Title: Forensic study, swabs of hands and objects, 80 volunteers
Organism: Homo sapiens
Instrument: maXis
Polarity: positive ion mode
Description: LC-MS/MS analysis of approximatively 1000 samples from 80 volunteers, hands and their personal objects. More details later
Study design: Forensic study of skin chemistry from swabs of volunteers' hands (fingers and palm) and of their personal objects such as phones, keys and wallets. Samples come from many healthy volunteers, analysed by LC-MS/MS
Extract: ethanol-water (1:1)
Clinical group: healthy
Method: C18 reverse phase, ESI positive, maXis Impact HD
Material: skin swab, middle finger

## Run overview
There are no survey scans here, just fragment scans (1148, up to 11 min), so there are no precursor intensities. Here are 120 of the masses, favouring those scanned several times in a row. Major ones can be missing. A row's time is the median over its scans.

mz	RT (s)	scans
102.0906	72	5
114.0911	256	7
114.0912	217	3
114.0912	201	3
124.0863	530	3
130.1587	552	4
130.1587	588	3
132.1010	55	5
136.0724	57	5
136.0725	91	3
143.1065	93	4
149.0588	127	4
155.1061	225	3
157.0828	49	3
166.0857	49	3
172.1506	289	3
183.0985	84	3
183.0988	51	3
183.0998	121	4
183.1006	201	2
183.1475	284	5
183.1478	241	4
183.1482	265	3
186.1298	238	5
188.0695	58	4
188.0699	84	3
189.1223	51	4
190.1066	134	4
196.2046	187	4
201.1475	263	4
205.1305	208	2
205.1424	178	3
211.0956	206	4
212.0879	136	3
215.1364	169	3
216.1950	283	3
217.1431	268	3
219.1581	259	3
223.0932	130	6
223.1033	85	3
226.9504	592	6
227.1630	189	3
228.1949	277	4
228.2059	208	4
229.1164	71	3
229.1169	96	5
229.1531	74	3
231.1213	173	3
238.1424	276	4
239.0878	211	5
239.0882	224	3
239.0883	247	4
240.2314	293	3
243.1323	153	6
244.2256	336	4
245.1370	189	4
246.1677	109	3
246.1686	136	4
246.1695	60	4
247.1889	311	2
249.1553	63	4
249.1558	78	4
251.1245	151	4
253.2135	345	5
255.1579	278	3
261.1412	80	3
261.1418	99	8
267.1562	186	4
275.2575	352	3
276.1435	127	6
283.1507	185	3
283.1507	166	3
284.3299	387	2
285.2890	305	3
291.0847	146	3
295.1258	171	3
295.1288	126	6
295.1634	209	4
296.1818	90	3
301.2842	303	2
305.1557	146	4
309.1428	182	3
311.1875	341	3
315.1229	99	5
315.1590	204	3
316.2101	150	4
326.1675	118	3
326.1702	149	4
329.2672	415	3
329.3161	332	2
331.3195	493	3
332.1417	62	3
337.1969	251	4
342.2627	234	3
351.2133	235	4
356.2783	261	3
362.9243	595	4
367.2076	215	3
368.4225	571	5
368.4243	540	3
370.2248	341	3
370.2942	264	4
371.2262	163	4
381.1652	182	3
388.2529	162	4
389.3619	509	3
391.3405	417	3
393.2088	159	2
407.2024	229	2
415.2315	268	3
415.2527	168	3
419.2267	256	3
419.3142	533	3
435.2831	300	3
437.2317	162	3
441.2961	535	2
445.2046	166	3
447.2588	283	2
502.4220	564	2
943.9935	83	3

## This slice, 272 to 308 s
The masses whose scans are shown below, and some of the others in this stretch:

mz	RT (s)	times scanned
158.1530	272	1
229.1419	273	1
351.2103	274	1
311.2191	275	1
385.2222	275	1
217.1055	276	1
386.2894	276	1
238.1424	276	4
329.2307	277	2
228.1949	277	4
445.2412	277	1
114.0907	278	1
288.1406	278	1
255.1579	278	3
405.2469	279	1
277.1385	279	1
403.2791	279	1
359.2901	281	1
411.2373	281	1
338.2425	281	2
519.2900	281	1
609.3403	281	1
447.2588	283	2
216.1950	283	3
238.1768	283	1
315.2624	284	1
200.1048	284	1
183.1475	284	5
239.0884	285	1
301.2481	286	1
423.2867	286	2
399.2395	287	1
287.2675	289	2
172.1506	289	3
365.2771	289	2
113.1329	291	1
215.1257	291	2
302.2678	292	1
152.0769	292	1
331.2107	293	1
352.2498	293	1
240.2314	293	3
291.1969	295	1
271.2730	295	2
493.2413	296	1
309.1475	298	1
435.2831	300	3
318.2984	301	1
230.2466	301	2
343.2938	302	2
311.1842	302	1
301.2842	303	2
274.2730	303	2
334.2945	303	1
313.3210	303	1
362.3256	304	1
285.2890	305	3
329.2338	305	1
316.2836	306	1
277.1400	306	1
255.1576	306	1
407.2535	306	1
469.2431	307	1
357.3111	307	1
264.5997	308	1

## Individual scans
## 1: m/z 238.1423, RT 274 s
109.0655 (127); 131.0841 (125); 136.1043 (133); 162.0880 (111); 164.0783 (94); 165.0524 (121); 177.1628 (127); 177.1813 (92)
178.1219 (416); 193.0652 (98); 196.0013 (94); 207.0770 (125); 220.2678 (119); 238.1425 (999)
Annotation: Ion formula probably C13H20NO3+. This scan alone may not settle the call.

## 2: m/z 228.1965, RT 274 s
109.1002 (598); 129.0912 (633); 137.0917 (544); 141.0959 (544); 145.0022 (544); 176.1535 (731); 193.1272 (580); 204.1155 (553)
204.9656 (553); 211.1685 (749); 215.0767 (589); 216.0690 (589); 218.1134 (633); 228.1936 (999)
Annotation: Composition C13H26NO2+; not identified further. This scan alone may not settle the call. Much of the strong signal is not assigned to this ion.

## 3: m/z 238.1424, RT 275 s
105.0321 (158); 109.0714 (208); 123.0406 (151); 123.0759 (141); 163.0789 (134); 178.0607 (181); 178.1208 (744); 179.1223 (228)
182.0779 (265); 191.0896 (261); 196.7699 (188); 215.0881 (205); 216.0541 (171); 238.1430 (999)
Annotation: Ion formula probably C13H20NO3+. This scan alone may not settle the call.

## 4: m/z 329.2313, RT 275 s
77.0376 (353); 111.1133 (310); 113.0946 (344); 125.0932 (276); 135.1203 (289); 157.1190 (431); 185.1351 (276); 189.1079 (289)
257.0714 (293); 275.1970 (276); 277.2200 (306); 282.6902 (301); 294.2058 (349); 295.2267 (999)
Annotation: Ion formula probably C18H33O5+. Much of the strong signal is not assigned to this ion.

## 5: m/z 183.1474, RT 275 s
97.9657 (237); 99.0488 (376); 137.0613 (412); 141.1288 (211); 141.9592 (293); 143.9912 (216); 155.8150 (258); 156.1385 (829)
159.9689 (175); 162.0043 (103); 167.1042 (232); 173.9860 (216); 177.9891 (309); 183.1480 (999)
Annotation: Ion formula probably C10H19N2O+. This scan alone may not settle the call. Much of the strong signal is not assigned to this ion.

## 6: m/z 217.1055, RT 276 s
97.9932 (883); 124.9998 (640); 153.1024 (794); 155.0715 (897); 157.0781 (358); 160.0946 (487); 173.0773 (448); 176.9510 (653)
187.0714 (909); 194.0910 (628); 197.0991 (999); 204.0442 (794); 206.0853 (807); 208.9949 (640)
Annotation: Mass differences fit HF to 197.0991. Low-mass fragments fit 153.1024 C8H13N2O+. No formula scored well. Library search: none.

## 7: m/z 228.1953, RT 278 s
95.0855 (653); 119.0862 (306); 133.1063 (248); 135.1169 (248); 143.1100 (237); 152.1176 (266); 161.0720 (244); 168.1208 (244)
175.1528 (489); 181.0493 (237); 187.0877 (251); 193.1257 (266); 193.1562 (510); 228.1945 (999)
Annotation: Composition C13H26NO2+; not identified further. Much of the strong signal is not assigned to this ion.

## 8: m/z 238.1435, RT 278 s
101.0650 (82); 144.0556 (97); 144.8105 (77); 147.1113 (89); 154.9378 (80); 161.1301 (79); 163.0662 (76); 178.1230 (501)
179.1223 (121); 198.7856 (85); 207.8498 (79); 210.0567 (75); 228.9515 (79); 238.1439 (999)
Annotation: Ion formula probably C13H20NO3+.

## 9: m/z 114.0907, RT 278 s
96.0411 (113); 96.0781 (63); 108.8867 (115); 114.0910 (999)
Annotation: Composition C6H12NO+; not identified further.

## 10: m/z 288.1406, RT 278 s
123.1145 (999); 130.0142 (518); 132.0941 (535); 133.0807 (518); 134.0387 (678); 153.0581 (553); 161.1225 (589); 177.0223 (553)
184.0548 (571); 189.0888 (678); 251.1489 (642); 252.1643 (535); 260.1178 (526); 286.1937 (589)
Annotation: Mass differences fit HCl to 252.1643. No formula scored well. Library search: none.

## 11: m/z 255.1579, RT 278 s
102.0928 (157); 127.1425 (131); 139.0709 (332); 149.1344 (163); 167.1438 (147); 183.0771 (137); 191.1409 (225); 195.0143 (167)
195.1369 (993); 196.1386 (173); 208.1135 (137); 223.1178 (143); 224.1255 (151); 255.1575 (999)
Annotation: Ion C14H23O4+, likely [M+H]+ of C14H22O4; structure open. Much of the strong signal is not assigned to this ion.

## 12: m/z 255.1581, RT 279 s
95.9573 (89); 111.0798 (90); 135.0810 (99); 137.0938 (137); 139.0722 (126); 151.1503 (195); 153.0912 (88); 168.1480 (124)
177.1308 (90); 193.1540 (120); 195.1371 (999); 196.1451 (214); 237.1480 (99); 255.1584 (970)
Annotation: Ion formula probably C14H23O4+.
Annotated peaks: 111.0798 C7H11O+; 135.0810 C9H11O+; 153.0912 C9H13O2+; 195.1371 C12H19O2+ loss of C2H4O2; 237.1480 C14H21O3+ loss of H2O; 255.1584 C14H23O4+ (precursor)

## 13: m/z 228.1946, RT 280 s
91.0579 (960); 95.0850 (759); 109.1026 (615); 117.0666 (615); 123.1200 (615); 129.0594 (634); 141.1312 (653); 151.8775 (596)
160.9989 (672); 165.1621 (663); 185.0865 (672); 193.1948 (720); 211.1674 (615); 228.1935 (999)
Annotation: Ion formula probably C13H26NO2+. Much of the strong signal is not assigned to this ion.

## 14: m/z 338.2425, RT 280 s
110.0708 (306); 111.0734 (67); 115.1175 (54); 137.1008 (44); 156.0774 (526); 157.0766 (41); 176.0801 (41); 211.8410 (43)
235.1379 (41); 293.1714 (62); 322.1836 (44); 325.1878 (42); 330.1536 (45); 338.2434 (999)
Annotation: Likely 2-(dodecanoylamino)-3-(1H-imidazol-5-yl)propanoic acid, CCCCCCCCCCCC(=O)NC(Cc1cnc[nH]1)C(=O)O or a close isomer (C18H31N3O3, [M+H]+).
Annotated peaks: 110.0708 C5H8N3+; 157.0766 C10H9N2+; 176.0801 C9H10N3O+; 338.2434 C18H32N3O3+ (precursor)
Candidates for C18H31N3O3 [M+H]+, with the chance of each: 2-(dodecanoylamino)-3-(1H-imidazol-5-yl)propanoic acid, CCCCCCCCCCCC(=O)NC(Cc1cnc[nH]1)C(=O)O: 0.43; His-C12:0, CCCCCCCCCCCC(=O)NC(Cc1ncc[nH]1)C(=O)O: 0.18; none of these: 0.39

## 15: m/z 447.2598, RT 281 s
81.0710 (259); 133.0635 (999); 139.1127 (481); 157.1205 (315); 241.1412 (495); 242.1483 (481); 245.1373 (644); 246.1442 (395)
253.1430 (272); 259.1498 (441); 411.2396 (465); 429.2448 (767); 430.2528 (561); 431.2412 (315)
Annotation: Mass differences fit 2 H2O to 411.2396. No formula scored well. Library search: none.

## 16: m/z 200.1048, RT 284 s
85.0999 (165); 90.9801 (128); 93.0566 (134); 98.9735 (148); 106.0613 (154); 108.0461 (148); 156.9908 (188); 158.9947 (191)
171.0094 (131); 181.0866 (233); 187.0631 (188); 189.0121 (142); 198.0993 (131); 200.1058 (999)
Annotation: Ion formula probably C13H14NO+. This scan alone may not settle the call. Much of the strong signal is not assigned to this ion.

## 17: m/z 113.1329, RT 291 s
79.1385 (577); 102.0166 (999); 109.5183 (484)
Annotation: Ion formula probably C8H17+. Possibly formed in the source. Much of the strong signal is not assigned to this ion.

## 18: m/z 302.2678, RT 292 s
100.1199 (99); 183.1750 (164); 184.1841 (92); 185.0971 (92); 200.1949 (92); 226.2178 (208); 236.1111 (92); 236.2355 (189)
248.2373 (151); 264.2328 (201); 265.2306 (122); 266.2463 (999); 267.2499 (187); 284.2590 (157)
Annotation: Composition C17H36NO3+; not identified further.
Annotated peaks: 183.1750 C12H23O+; 236.2355 C16H30N+; 248.2373 C17H30N+ loss of 3 H2O; 266.2463 C17H32NO+ loss of 2 H2O; 284.2590 C17H34NO2+ loss of H2O

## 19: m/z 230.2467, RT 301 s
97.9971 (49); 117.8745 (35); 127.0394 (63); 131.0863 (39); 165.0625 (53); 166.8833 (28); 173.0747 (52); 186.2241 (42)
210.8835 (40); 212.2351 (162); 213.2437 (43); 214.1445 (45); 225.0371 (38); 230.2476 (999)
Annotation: Ion formula probably C14H32NO+.

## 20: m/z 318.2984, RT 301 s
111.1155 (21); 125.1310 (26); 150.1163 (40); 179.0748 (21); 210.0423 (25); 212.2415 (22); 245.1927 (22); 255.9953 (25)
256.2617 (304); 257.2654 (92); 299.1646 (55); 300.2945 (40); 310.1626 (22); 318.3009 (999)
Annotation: Ion formula probably C18H40NO3+.
Annotated peaks: 111.1155 C8H15+; 125.1310 C9H17+; 256.2617 C16H34NO+ loss of C2H6O2; 318.3009 C18H40NO3+ (precursor)

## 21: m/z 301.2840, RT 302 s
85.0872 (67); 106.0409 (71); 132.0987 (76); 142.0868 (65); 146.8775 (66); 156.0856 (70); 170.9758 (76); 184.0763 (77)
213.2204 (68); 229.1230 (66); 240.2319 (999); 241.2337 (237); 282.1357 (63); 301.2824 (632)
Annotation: Ion formula probably C17H37N2O2+.
Annotated peaks: 142.0868 C7H12NO2+; 213.2204 C14H29O+ loss of C3H8N2O; 240.2319 C15H30NO+ loss of C2H7NO; 301.2824 C17H37N2O2+ (precursor)
Candidates, with the chance of each: lauramidopropyl dimethylamine oxide, CCCCCCCCCCCC(=O)NCCC[N+](C)(C)[O-] as [M+H]+: 0.38; N-[3-(2-hydroxyethylamino)propyl]dodecanamide, CCCCCCCCCCCC(=O)NCCCNCCO as [M+H]+: 0.04; N-[3-(1-hydroxyethylamino)propyl]dodecanamide, CCCCCCCCCCCC(=O)NCCCNC(C)O as [M+H]+: 0.03; 3-(dodecanoylamino)propyl-hydroxy-dimethylazanium, CCCCCCCCCCCC(=O)NCCC[N+](C)(C)O as [M]+: 0.03; none of these: 0.52

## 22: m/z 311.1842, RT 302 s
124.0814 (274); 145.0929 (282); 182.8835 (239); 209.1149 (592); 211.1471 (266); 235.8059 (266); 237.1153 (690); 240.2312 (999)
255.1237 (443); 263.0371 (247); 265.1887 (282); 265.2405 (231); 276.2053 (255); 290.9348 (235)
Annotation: Ion formula probably C17H27O5+. Much of the strong signal is not assigned to this ion.

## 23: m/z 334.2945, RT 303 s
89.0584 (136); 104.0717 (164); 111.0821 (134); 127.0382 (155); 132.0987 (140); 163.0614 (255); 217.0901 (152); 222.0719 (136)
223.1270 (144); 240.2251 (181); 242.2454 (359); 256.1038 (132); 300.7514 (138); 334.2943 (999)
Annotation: Ion formula probably C18H40NO4+. Much of the strong signal is not assigned to this ion.

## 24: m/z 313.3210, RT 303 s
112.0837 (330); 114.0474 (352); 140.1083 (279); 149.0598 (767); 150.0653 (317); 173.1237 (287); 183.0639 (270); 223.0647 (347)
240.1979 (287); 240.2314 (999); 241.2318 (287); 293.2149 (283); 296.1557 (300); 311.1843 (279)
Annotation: Ion formula probably C19H41N2O+. Much of the strong signal is not assigned to this ion.

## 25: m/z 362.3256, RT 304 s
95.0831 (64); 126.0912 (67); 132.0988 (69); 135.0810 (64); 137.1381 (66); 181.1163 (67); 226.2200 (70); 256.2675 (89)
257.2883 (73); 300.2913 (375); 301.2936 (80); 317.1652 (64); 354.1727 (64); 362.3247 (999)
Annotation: Ion formula probably C20H44NO4+.

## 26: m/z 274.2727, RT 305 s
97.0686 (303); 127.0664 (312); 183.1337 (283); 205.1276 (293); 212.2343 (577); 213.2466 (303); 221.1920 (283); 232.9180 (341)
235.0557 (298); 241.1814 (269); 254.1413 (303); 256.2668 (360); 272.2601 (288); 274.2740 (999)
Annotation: Ion formula probably C16H36NO2+. Much of the strong signal is not assigned to this ion.

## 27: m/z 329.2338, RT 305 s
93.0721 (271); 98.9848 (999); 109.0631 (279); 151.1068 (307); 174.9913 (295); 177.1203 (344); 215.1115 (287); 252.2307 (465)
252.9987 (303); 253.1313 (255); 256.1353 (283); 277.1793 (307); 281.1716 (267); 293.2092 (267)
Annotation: Ion formula probably C18H33O5+. The call may need more than this one scan. Much of the strong signal is not assigned to this ion.

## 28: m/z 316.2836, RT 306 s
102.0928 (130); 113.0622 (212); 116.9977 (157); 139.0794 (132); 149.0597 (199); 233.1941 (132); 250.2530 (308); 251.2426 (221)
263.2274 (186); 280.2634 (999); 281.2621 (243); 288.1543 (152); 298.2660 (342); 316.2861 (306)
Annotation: Composition C18H38NO3+; not identified further. Much of the strong signal is not assigned to this ion.

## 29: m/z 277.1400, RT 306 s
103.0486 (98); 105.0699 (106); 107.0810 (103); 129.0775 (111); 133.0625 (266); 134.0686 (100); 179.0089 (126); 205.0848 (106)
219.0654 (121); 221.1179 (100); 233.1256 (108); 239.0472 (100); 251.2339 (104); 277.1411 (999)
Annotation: Ion formula probably C14H22NaO4+. Another ion of the same compound would help confirm this.

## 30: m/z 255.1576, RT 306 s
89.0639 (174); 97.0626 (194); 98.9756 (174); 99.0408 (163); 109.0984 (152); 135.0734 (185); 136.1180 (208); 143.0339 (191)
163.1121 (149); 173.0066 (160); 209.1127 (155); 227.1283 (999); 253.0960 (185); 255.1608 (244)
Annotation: Ion formula probably C14H23O4+. This scan alone may not settle the call. Much of the strong signal is not assigned to this ion.

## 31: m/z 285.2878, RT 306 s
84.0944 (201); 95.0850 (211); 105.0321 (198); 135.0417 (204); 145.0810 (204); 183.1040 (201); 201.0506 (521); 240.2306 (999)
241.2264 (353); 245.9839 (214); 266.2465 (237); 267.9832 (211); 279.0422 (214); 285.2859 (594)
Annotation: Mass differences fit C2H7N to 240.2306. No formula scored well. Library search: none.

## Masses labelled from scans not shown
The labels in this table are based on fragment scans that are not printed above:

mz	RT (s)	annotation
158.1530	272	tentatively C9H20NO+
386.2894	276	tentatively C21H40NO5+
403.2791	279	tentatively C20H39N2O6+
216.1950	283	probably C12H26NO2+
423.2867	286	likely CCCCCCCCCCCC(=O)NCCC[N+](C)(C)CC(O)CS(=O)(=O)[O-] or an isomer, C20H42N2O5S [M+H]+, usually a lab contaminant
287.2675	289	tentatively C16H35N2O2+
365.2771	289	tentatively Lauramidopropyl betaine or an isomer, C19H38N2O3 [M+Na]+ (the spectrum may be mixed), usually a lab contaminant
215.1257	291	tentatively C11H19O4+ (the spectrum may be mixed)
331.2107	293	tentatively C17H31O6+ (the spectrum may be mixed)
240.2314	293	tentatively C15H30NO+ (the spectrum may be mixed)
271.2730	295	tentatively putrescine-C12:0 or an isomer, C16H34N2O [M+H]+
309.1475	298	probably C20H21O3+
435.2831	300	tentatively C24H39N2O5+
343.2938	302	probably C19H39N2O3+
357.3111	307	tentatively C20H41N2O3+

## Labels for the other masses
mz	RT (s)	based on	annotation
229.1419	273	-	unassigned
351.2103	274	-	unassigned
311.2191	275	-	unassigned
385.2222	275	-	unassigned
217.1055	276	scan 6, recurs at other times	unassigned (perhaps background, or a peak's tail)
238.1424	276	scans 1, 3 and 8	tentatively C13H20NO3+
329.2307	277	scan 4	tentatively C18H33O5+ (the spectrum may be mixed)
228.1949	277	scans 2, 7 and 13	probably C13H26NO2+ (the spectrum may be mixed)
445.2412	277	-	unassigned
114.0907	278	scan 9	probably C6H12NO+
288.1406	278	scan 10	unassigned
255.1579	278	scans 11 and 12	probably C14H22O4 [M+H]+ (the spectrum may be mixed)
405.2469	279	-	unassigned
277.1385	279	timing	probably [M+Na]+ of the molecule that gives 255.1579 (C14H22O4)
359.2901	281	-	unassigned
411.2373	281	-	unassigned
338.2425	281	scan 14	likely 2-(dodecanoylamino)-3-(1H-imidazol-5-yl)propanoic acid or an isomer, C18H31N3O3 [M+H]+
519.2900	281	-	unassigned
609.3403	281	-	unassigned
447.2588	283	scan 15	unassigned
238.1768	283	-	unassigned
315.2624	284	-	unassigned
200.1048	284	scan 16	tentatively C13H14NO+ (the spectrum may be mixed)
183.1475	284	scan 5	tentatively C10H19N2O+ (the spectrum may be mixed)
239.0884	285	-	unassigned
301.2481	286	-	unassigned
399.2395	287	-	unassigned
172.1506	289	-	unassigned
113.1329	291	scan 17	tentatively C8H17+ (the spectrum may be mixed)
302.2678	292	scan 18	C17H36NO3+
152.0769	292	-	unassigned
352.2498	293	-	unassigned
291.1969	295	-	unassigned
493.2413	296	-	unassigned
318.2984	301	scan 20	tentatively C18H40NO3+
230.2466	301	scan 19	tentatively C14H32NO+
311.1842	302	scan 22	tentatively C17H27O5+ (the spectrum may be mixed)
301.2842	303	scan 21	tentatively C17H37N2O2+
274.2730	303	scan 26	tentatively C16H36NO2+ (the spectrum may be mixed)
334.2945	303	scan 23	tentatively C18H40NO4+ (the spectrum may be mixed)
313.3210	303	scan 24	tentatively C19H41N2O+ (the spectrum may be mixed)
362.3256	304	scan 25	tentatively C20H44NO4+
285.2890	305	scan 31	unassigned
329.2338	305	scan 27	tentatively C18H33O5+ (the spectrum may be mixed)
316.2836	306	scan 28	probably C18H38NO3+ (the spectrum may be mixed)
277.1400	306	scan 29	tentatively C14H22NaO4+
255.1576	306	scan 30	tentatively C14H23O4+ (the spectrum may be mixed)
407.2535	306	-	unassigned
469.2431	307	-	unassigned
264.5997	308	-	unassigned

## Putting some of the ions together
- At 278 s, 2 masses probably come from one molecule, C14H22O4: 255.1579 [M+H]+ and 277.1385 [M+Na]+.